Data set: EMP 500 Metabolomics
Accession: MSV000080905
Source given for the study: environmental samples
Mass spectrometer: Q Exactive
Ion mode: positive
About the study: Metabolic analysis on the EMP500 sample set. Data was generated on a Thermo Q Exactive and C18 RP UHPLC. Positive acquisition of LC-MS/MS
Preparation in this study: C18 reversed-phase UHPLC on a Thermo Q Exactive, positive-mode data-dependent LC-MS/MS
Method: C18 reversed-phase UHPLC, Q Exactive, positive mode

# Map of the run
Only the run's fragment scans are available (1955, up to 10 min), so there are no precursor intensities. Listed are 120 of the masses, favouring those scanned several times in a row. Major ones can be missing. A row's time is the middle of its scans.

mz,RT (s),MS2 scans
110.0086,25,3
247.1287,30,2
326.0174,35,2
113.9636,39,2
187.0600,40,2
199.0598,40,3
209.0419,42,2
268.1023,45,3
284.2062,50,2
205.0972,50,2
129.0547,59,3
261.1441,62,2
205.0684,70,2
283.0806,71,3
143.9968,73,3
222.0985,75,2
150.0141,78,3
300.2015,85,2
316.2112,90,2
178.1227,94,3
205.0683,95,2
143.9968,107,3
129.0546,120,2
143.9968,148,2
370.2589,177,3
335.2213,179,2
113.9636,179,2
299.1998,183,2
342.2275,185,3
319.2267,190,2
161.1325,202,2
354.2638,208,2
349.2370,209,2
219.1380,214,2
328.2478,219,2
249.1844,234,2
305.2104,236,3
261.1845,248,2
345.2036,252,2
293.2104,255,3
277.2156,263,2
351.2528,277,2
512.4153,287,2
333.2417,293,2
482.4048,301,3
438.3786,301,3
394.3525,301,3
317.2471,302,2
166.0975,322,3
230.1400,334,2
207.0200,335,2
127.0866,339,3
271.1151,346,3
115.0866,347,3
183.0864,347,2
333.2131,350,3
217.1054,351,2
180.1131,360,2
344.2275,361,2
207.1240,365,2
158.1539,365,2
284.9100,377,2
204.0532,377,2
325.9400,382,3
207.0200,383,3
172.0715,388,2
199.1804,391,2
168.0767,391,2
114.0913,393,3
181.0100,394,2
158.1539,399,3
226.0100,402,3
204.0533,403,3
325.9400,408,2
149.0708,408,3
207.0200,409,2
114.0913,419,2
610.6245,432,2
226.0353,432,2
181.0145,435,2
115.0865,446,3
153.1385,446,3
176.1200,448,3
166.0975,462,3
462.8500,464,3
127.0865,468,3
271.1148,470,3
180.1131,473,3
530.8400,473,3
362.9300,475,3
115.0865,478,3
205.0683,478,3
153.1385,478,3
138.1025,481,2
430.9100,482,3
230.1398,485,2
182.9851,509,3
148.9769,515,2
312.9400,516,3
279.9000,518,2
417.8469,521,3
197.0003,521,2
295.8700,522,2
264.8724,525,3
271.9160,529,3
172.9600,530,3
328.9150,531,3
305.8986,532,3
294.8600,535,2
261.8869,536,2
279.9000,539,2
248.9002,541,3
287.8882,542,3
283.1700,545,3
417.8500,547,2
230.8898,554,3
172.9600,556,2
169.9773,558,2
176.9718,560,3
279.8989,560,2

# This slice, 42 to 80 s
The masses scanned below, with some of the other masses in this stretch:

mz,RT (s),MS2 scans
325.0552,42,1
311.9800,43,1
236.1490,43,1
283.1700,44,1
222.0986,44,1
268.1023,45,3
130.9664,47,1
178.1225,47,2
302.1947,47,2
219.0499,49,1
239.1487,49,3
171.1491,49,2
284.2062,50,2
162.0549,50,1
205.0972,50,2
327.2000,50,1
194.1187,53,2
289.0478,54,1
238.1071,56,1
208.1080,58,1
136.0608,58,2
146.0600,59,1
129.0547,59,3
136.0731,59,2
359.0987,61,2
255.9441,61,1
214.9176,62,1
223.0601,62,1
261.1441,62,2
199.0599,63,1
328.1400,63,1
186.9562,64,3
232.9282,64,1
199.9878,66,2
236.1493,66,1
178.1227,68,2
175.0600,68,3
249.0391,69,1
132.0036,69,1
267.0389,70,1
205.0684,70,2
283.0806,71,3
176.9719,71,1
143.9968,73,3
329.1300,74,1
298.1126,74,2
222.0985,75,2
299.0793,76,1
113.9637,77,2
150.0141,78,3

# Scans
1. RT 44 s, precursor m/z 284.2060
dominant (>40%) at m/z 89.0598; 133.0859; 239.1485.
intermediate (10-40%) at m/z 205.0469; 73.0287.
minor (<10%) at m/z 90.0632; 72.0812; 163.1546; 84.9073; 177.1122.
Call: C12H30NO6+; most likely C12H26O6 as [M+NH4]+. No structure assigned. Confidence 0.91. Likely class: Organooxygen compounds.
Fragment ions: m/z 73.0287 C3H5O2+; m/z 89.0598 C4H9O2+; m/z 133.0859 C6H13O3+; m/z 239.1485 C10H23O6+ loss of C2H7N
Structure candidates for C12H26O6 [M+NH4]+, most likely first: 3,6,9,12,15-Pentaoxaheptadecan-1-ol, CCOCCOCCOCCOCCOCCO 0.54; other 0.46

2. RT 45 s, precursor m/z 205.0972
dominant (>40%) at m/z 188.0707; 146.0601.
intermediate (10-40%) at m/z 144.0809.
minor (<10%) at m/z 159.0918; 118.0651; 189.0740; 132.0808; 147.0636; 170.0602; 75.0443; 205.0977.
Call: [M+H]+ of Tryptophan (C11H12N2O2); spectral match. NC(Cc1c[nH]c2ccccc12)C(=O)O Alternative with the same formula: O=C(O)CNCc1c[nH]c2ccccc12. Compound class: Organoheterocyclic compounds > Indoles and derivatives.
Fragment ions: m/z 118.0651 C8H8N+ loss of C3H5NO2; m/z 132.0808 C9H10N+ loss of C2H3NO2; m/z 144.0809 C10H10N+ loss of CH3NO2; m/z 146.0601 C9H8NO+ loss of C2H5NO; m/z 159.0918 C10H11N2+ loss of CH2O2; m/z 170.0602 C11H8NO+ loss of H2O + NH3; m/z 188.0707 C11H10NO2+ loss of NH3; m/z 205.0977 C11H13N2O2+ (precursor)

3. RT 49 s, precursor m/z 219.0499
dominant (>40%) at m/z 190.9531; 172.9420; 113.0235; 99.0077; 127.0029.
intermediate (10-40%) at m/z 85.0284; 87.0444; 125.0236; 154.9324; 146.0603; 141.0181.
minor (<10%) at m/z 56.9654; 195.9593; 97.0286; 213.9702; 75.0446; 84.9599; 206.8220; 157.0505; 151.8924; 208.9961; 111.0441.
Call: C8H11O7+; most likely C8H10O7 as [M+H]+. No structure assigned. Confidence 0.92.
Fragment ions: m/z 75.0446 C3H7O2+ loss of C5H4O5; m/z 85.0284 C4H5O2+ loss of C4H6O5; m/z 87.0444 C4H7O2+ loss of C4H4O5; m/z 97.0286 C5H5O2+ loss of C3H6O5; m/z 99.0077 C4H3O3+ loss of C4H8O4; m/z 111.0441 C6H7O2+ loss of C2H4O5; m/z 113.0235 C5H5O3+ loss of C3H6O4; m/z 125.0236 C6H5O3+ loss of C2H6O4; m/z 127.0029 C5H3O4+ loss of C3H8O3; m/z 141.0181 C6H5O4+ loss of C2H6O3; m/z 157.0505 C7H9O4+ loss of CH2O3

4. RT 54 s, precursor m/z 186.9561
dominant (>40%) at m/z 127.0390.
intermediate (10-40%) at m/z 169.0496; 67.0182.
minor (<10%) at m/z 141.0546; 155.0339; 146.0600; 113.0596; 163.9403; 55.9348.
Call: Reads as inorganic or metal-containing ion. This scan alone may not settle the call. Confidence 0.78.

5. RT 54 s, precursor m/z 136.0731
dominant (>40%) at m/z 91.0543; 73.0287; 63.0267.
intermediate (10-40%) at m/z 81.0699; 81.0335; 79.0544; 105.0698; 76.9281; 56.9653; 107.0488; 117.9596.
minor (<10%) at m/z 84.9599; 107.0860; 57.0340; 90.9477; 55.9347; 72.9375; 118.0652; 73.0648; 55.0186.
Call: Composition C6H11NNaO+; not identified further. Another ion of the same compound would help confirm this.

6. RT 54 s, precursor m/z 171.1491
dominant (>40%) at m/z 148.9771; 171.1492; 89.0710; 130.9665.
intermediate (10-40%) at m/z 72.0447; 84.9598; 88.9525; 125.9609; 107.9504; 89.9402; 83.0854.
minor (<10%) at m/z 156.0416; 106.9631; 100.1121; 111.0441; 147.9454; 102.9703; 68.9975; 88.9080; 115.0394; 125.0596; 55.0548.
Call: Tentative composition C9H19N2O+. Some main peaks are unassigned, so the spectrum may be mixed.

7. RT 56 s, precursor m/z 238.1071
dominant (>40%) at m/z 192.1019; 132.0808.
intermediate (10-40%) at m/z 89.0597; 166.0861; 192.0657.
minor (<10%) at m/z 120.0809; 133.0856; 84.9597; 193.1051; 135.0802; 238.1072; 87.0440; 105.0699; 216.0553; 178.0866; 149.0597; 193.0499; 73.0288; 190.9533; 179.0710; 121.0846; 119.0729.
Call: C12H16NO4+; most likely C12H15NO4 as [M+H]+. No structure assigned. Confidence 0.96. Likely class: Carboxylic acids and derivatives.
Fragment ions: m/z 89.0597 C4H9O2+ loss of C8H7NO2; m/z 120.0809 C8H10N+ loss of C4H6O4; m/z 132.0808 C9H10N+ loss of C3H6O4; m/z 135.0802 C9H11O+ loss of C3H5NO3; m/z 166.0861 C9H12NO2+ loss of C3H4O2; m/z 192.0657 C10H10NO3+ loss of C2H6O; m/z 192.1019 C11H14NO2+ loss of CH2O2; m/z 238.1072 C12H16NO4+ (precursor)

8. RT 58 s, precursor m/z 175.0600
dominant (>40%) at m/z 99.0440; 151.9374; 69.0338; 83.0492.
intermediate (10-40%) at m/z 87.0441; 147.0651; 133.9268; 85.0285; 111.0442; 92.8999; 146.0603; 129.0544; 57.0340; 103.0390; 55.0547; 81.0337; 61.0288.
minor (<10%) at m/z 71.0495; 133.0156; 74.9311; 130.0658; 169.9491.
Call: Composition C7H11O5+; not identified further. Confidence 1.00.
Fragment ions: m/z 55.0547 C4H7+ loss of C3H4O5; m/z 57.0340 C3H5O+ loss of C4H6O4; m/z 61.0288 C2H5O2+ loss of C5H6O3; m/z 69.0338 C4H5O+ loss of C3H6O4; m/z 71.0495 C4H7O+ loss of C3H4O4; m/z 81.0337 C5H5O+ loss of C2H6O4; m/z 83.0492 C5H7O+ loss of C2H4O4; m/z 85.0285 C4H5O2+ loss of C3H6O3; m/z 87.0441 C4H7O2+ loss of C3H4O3; m/z 99.0440 C5H7O2+ loss of C2H4O3; m/z 103.0390 C4H7O3+ loss of C3H4O2; m/z 111.0442 C6H7O2+ loss of CH2O2 + H2O; m/z 129.0544 C6H9O3+ loss of CH2O2; m/z 147.0651 C6H11O4+ loss of CO

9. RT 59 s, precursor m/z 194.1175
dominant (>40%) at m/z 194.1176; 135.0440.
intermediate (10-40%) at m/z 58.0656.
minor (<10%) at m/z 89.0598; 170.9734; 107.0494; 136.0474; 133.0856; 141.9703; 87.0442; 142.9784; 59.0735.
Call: C11H16NO2+; most likely C11H16NO2 as [M]+. No structure assigned. Confidence 0.87.
Fragment ions: m/z 58.0656 C3H8N+ loss of C8H8O2; m/z 107.0494 C7H7O+ loss of C4H9NO; m/z 135.0440 C8H7O2+ loss of C3H9N; m/z 194.1176 C11H16NO2+ (precursor)
Structure candidates for C11H16NO2 [M]+, most likely first: (4-carboxyphenyl)methyl-trimethylazanium, C[N+](C)(C)Cc1ccc(C(=O)O)cc1 0.57; (3-carboxyphenyl)methyl-trimethylazanium, C[N+](C)(C)Cc1cccc(C(=O)O)c1 0.06; other 0.37

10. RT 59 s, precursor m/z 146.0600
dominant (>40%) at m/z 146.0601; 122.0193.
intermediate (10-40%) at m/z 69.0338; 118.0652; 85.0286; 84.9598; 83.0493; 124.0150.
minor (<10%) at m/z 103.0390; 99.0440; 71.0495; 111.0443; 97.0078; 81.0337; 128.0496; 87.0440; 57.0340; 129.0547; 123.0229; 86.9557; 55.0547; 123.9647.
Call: Composition C9H8NO+; not identified further. This scan alone may not settle the call.

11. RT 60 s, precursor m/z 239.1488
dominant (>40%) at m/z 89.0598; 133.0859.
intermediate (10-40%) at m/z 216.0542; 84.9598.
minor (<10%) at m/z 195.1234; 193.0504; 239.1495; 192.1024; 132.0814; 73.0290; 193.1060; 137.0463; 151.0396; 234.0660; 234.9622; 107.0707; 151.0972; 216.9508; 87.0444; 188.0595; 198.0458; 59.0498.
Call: [M+H]+ of C10H22O6; probably pentaethylene glycol, OCCOCCOCCOCCOCCO or a near isomer. Confidence 0.80. Likely class: Organooxygen compounds.
Fragment ions: m/z 73.0290 C3H5O2+; m/z 89.0598 C4H9O2+ loss of C6H14O4; m/z 133.0859 C6H13O3+ loss of C4H10O3; m/z 193.1060 C8H17O5+ loss of C2H6O; m/z 195.1234 C8H19O5+ loss of C2H4O; m/z 239.1495 C10H23O6+ (precursor)
Structure candidates for C10H22O6 [M+H]+, most likely first: pentaethylene glycol, OCCOCCOCCOCCOCCO 0.42; other 0.58

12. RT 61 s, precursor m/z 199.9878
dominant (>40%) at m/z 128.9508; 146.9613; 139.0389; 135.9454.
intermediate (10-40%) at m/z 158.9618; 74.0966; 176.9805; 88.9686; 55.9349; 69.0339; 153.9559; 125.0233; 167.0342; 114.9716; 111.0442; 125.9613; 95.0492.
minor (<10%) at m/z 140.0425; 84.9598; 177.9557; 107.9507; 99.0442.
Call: Reads as inorganic or metal-containing ion. Confidence 0.80.

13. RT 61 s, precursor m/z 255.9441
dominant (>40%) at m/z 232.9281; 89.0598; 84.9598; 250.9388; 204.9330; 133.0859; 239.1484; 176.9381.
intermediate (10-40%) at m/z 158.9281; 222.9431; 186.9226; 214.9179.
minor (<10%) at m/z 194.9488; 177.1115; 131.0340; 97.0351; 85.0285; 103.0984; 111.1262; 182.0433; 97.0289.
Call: Reads as inorganic or metal-containing ion. Confidence 0.80.

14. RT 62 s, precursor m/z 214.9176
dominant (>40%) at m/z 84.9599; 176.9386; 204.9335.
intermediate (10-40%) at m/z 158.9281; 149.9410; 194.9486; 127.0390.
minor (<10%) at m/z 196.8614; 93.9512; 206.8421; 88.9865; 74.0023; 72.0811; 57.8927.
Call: Reads as inorganic or metal-containing ion. Confidence 0.80.

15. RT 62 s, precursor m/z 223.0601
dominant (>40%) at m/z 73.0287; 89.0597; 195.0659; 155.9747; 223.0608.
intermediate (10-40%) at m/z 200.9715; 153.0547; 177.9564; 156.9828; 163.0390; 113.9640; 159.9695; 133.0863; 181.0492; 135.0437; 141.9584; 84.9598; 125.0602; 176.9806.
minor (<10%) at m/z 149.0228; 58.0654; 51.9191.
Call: C11H11O5+; most likely C11H10O5 as [M+H]+. No structure assigned.

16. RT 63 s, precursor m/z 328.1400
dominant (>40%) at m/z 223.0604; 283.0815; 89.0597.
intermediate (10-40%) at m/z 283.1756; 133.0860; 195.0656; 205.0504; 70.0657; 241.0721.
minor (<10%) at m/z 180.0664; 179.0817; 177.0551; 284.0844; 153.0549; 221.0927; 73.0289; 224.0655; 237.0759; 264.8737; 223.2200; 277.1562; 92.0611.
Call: C15H22NO7+; most likely C15H18O7 as [M+NH4]+. No structure assigned. Confidence 0.95.
Fragment ions: m/z 73.0289 C3H5O2+; m/z 89.0597 C4H9O2+; m/z 133.0860 C6H13O3+ loss of C9H9NO4; m/z 153.0549 C8H9O3+ loss of C7H13NO4; m/z 177.0551 C10H9O3+ loss of C5H13NO4; m/z 180.0664 C9H10NO3+ loss of C6H12O4; m/z 195.0656 C10H11O4+ loss of C5H11NO3; m/z 223.0604 C11H11O5+ loss of C4H11NO2; m/z 283.0815 C13H15O7+ loss of C2H7N

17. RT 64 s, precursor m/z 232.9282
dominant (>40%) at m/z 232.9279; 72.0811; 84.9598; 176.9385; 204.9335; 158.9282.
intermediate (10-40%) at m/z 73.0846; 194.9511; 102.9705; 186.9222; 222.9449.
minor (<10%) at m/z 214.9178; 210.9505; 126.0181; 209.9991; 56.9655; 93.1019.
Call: Reads as inorganic or metal-containing ion. Confidence 0.80.

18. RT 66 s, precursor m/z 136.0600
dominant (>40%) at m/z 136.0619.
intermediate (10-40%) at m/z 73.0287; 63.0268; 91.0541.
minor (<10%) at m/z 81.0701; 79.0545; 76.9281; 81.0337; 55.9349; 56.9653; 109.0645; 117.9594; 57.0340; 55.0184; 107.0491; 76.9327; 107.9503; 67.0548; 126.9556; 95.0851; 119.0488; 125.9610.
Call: Composition C4H10NO4+; not identified further. May be an in-source fragment.

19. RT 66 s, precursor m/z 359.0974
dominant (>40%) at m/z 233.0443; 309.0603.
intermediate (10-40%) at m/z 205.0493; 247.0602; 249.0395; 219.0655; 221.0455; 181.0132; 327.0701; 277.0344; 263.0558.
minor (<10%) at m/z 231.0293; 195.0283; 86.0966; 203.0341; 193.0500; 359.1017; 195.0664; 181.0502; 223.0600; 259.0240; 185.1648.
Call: C15H19O10+; most likely C15H18O10 as [M+H]+. No structure assigned. Confidence 0.78.
Fragment ions: m/z 181.0132 C8H5O5+ loss of C7H14O5; m/z 181.0502 C9H9O4+ loss of C6H10O6; m/z 193.0500 C10H9O4+ loss of C5H10O6; m/z 195.0283 C9H7O5+ loss of C6H12O5; m/z 205.0493 C11H9O4+ loss of C4H10O6; m/z 219.0655 C12H11O4+ loss of C3H8O6; m/z 221.0455 C11H9O5+ loss of C4H10O5; m/z 223.0600 C11H11O5+ loss of C4H8O5; m/z 231.0293 C12H7O5+; m/z 233.0443 C12H9O5+; m/z 247.0602 C13H11O5+; m/z 249.0395 C12H9O6+; m/z 259.0240 C13H7O6+; m/z 263.0558 C13H11O6+; m/z 277.0344 C13H9O7+; m/z 309.0603 C14H13O8+; m/z 327.0701 C14H15O9+ loss of CH4O; m/z 359.1017 C15H19O10+ (precursor)
Structure candidates for C15H18O10 [M+H]+, most likely first: COC(=O)CC1(O)C2C(OC)=CC(=O)C1(O)CC(=O)C2(O)C(=O)OC 0.26; other 0.74

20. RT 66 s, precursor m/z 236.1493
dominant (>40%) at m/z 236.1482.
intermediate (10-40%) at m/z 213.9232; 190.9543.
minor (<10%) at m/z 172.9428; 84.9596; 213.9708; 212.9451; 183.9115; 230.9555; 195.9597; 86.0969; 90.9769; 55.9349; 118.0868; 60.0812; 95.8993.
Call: Reads as inorganic or metal-containing ion. Confidence 0.80.

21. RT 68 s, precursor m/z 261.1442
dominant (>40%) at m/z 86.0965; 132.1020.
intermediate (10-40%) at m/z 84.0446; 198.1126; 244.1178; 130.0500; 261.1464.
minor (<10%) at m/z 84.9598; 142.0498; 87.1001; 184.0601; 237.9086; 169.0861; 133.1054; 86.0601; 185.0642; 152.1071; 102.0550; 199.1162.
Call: [M+H]+ of gamma-Glutamylleucine (C11H20N2O5); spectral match. CC(C)CC(N=C(O)CCC(N)C(=O)O)C(=O)O Stereochemistry is not determined. Class: Organic acids and derivatives / Carboxylic acids and derivatives.
Fragment ions: m/z 84.0446 C4H6NO+ loss of C7H15NO4; m/z 86.0601 C4H8NO+ loss of C7H13NO4; m/z 86.0965 C5H12N+ loss of C6H9NO5; m/z 102.0550 C4H8NO2+ loss of C7H13NO3; m/z 130.0500 C5H8NO3+ loss of C6H13NO2; m/z 132.1020 C6H14NO2+ loss of C5H7NO3; m/z 142.0498 C6H8NO3+ loss of C5H13NO2; m/z 152.1071 C9H14NO+ loss of C2H7NO4; m/z 169.0861 C9H13O3+ loss of C2H8N2O2; m/z 198.1126 C10H16NO3+ loss of CH5NO2; m/z 244.1178 C11H18NO5+ loss of NH3; m/z 261.1464 C11H21N2O5+ (precursor)

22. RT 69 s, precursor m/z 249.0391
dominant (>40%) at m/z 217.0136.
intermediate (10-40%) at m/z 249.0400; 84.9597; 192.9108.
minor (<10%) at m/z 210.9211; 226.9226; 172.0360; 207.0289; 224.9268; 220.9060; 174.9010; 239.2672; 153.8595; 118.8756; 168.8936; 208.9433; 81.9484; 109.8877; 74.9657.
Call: Composition C12H9O6+; not identified further. This scan alone may not settle the call. Confidence 0.94.
Fragment ions: m/z 207.0289 C10H7O5+ loss of C2H2O; m/z 249.0400 C12H9O6+ (precursor)

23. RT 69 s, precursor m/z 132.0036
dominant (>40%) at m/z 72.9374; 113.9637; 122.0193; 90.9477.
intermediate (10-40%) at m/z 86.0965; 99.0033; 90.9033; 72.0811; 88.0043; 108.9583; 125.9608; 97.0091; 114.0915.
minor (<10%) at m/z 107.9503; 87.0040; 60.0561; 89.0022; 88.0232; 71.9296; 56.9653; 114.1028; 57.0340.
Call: No confident formula. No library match.

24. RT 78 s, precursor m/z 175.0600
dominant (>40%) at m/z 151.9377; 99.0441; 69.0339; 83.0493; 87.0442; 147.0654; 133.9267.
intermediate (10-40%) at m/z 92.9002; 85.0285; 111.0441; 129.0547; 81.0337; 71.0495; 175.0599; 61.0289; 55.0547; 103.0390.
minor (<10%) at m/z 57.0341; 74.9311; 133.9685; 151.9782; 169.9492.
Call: C7H11O5+; most likely C7H10O5 as [M+H]+. No structure assigned. Confidence 0.72.
Fragment ions: m/z 55.0547 C4H7+ loss of C3H4O5; m/z 57.0341 C3H5O+ loss of C4H6O4; m/z 61.0289 C2H5O2+ loss of C5H6O3; m/z 69.0339 C4H5O+ loss of C3H6O4; m/z 71.0495 C4H7O+ loss of C3H4O4; m/z 81.0337 C5H5O+ loss of C2H6O4; m/z 83.0493 C5H7O+ loss of C2H4O4; m/z 85.0285 C4H5O2+ loss of C3H6O3; m/z 87.0442 C4H7O2+ loss of C3H4O3; m/z 99.0441 C5H7O2+ loss of C2H4O3; m/z 103.0390 C4H7O3+ loss of C3H4O2; m/z 111.0441 C6H7O2+ loss of CH2O2 + H2O; m/z 129.0547 C6H9O3+ loss of CH2O2; m/z 147.0654 C6H11O4+ loss of CO; m/z 175.0599 C7H11O5+ (precursor)
Structure candidates, most likely first: O=COC1COC2C(O)COC12 as [M+H]+ 0.41; [2-(3,4-dihydroxyoxolan-2-yl)-2-hydroxyethyl] formate, O=COCC(O)C1OCC(O)C1O as [M+H-H2O]+ 0.06; 3,5,10,11-tetraoxatricyclo[6.2.1.02,6]undecan-7-ol, OC1C2COC(O2)C2OCOC12 as [M+H]+ 0.06; other 0.47

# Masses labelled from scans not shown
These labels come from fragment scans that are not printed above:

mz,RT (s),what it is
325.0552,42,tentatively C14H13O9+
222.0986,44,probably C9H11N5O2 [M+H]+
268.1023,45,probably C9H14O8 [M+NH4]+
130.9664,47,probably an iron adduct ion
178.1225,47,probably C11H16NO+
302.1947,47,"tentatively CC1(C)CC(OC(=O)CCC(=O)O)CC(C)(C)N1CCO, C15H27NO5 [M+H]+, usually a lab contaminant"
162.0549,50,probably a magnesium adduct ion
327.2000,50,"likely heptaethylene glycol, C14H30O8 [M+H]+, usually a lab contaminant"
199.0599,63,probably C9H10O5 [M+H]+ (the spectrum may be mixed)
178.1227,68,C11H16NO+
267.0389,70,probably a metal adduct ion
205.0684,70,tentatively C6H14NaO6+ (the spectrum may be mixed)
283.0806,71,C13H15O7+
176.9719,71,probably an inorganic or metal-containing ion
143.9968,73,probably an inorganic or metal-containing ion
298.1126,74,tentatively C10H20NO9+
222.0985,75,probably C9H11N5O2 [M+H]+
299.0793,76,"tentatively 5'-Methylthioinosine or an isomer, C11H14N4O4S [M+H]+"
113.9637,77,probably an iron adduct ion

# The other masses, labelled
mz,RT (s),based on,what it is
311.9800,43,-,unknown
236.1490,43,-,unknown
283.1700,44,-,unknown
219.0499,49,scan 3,probably C8H10O7 [M+H]+
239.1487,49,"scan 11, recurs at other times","likely pentaethylene glycol or an isomer, C10H22O6 [M+H]+, usually a lab contaminant (perhaps background, or a peak's tail)"
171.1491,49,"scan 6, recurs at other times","tentatively C9H19N2O+ (the spectrum may be mixed) (perhaps background, or a peak's tail)"
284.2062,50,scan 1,probably C12H26O6 [M+NH4]+
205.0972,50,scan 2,"putatively Tryptophan or an isomer, C11H12N2O2 [M+H]+"
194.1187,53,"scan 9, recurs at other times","probably C11H16NO2 [M]+ (perhaps background, or a peak's tail)"
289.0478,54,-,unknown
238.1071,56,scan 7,probably C12H15NO4 [M+H]+
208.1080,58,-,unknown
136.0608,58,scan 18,probably C4H10NO4+
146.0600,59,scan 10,probably C9H8NO+
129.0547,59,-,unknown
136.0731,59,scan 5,probably C6H11NNaO+
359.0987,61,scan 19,probably C15H18O10 [M+H]+
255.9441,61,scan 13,probably an inorganic or metal-containing ion
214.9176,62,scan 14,probably an inorganic or metal-containing ion
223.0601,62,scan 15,probably C11H10O5 [M+H]+
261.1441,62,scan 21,"putatively gamma-Glutamylleucine or an isomer, C11H20N2O5 [M+H]+"
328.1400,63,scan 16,probably C15H18O7 [M+NH4]+
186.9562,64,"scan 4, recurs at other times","probably an inorganic or metal-containing ion (perhaps background, or a peak's tail)"
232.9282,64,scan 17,probably an inorganic or metal-containing ion
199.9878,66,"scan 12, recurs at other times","probably an inorganic or metal-containing ion (perhaps background, or a peak's tail)"
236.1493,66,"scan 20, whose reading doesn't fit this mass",unknown
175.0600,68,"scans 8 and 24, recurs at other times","probably C7H10O5 [M+H]+ (perhaps background, or a peak's tail)"
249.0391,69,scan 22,probably C12H9O6+
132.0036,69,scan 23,unknown
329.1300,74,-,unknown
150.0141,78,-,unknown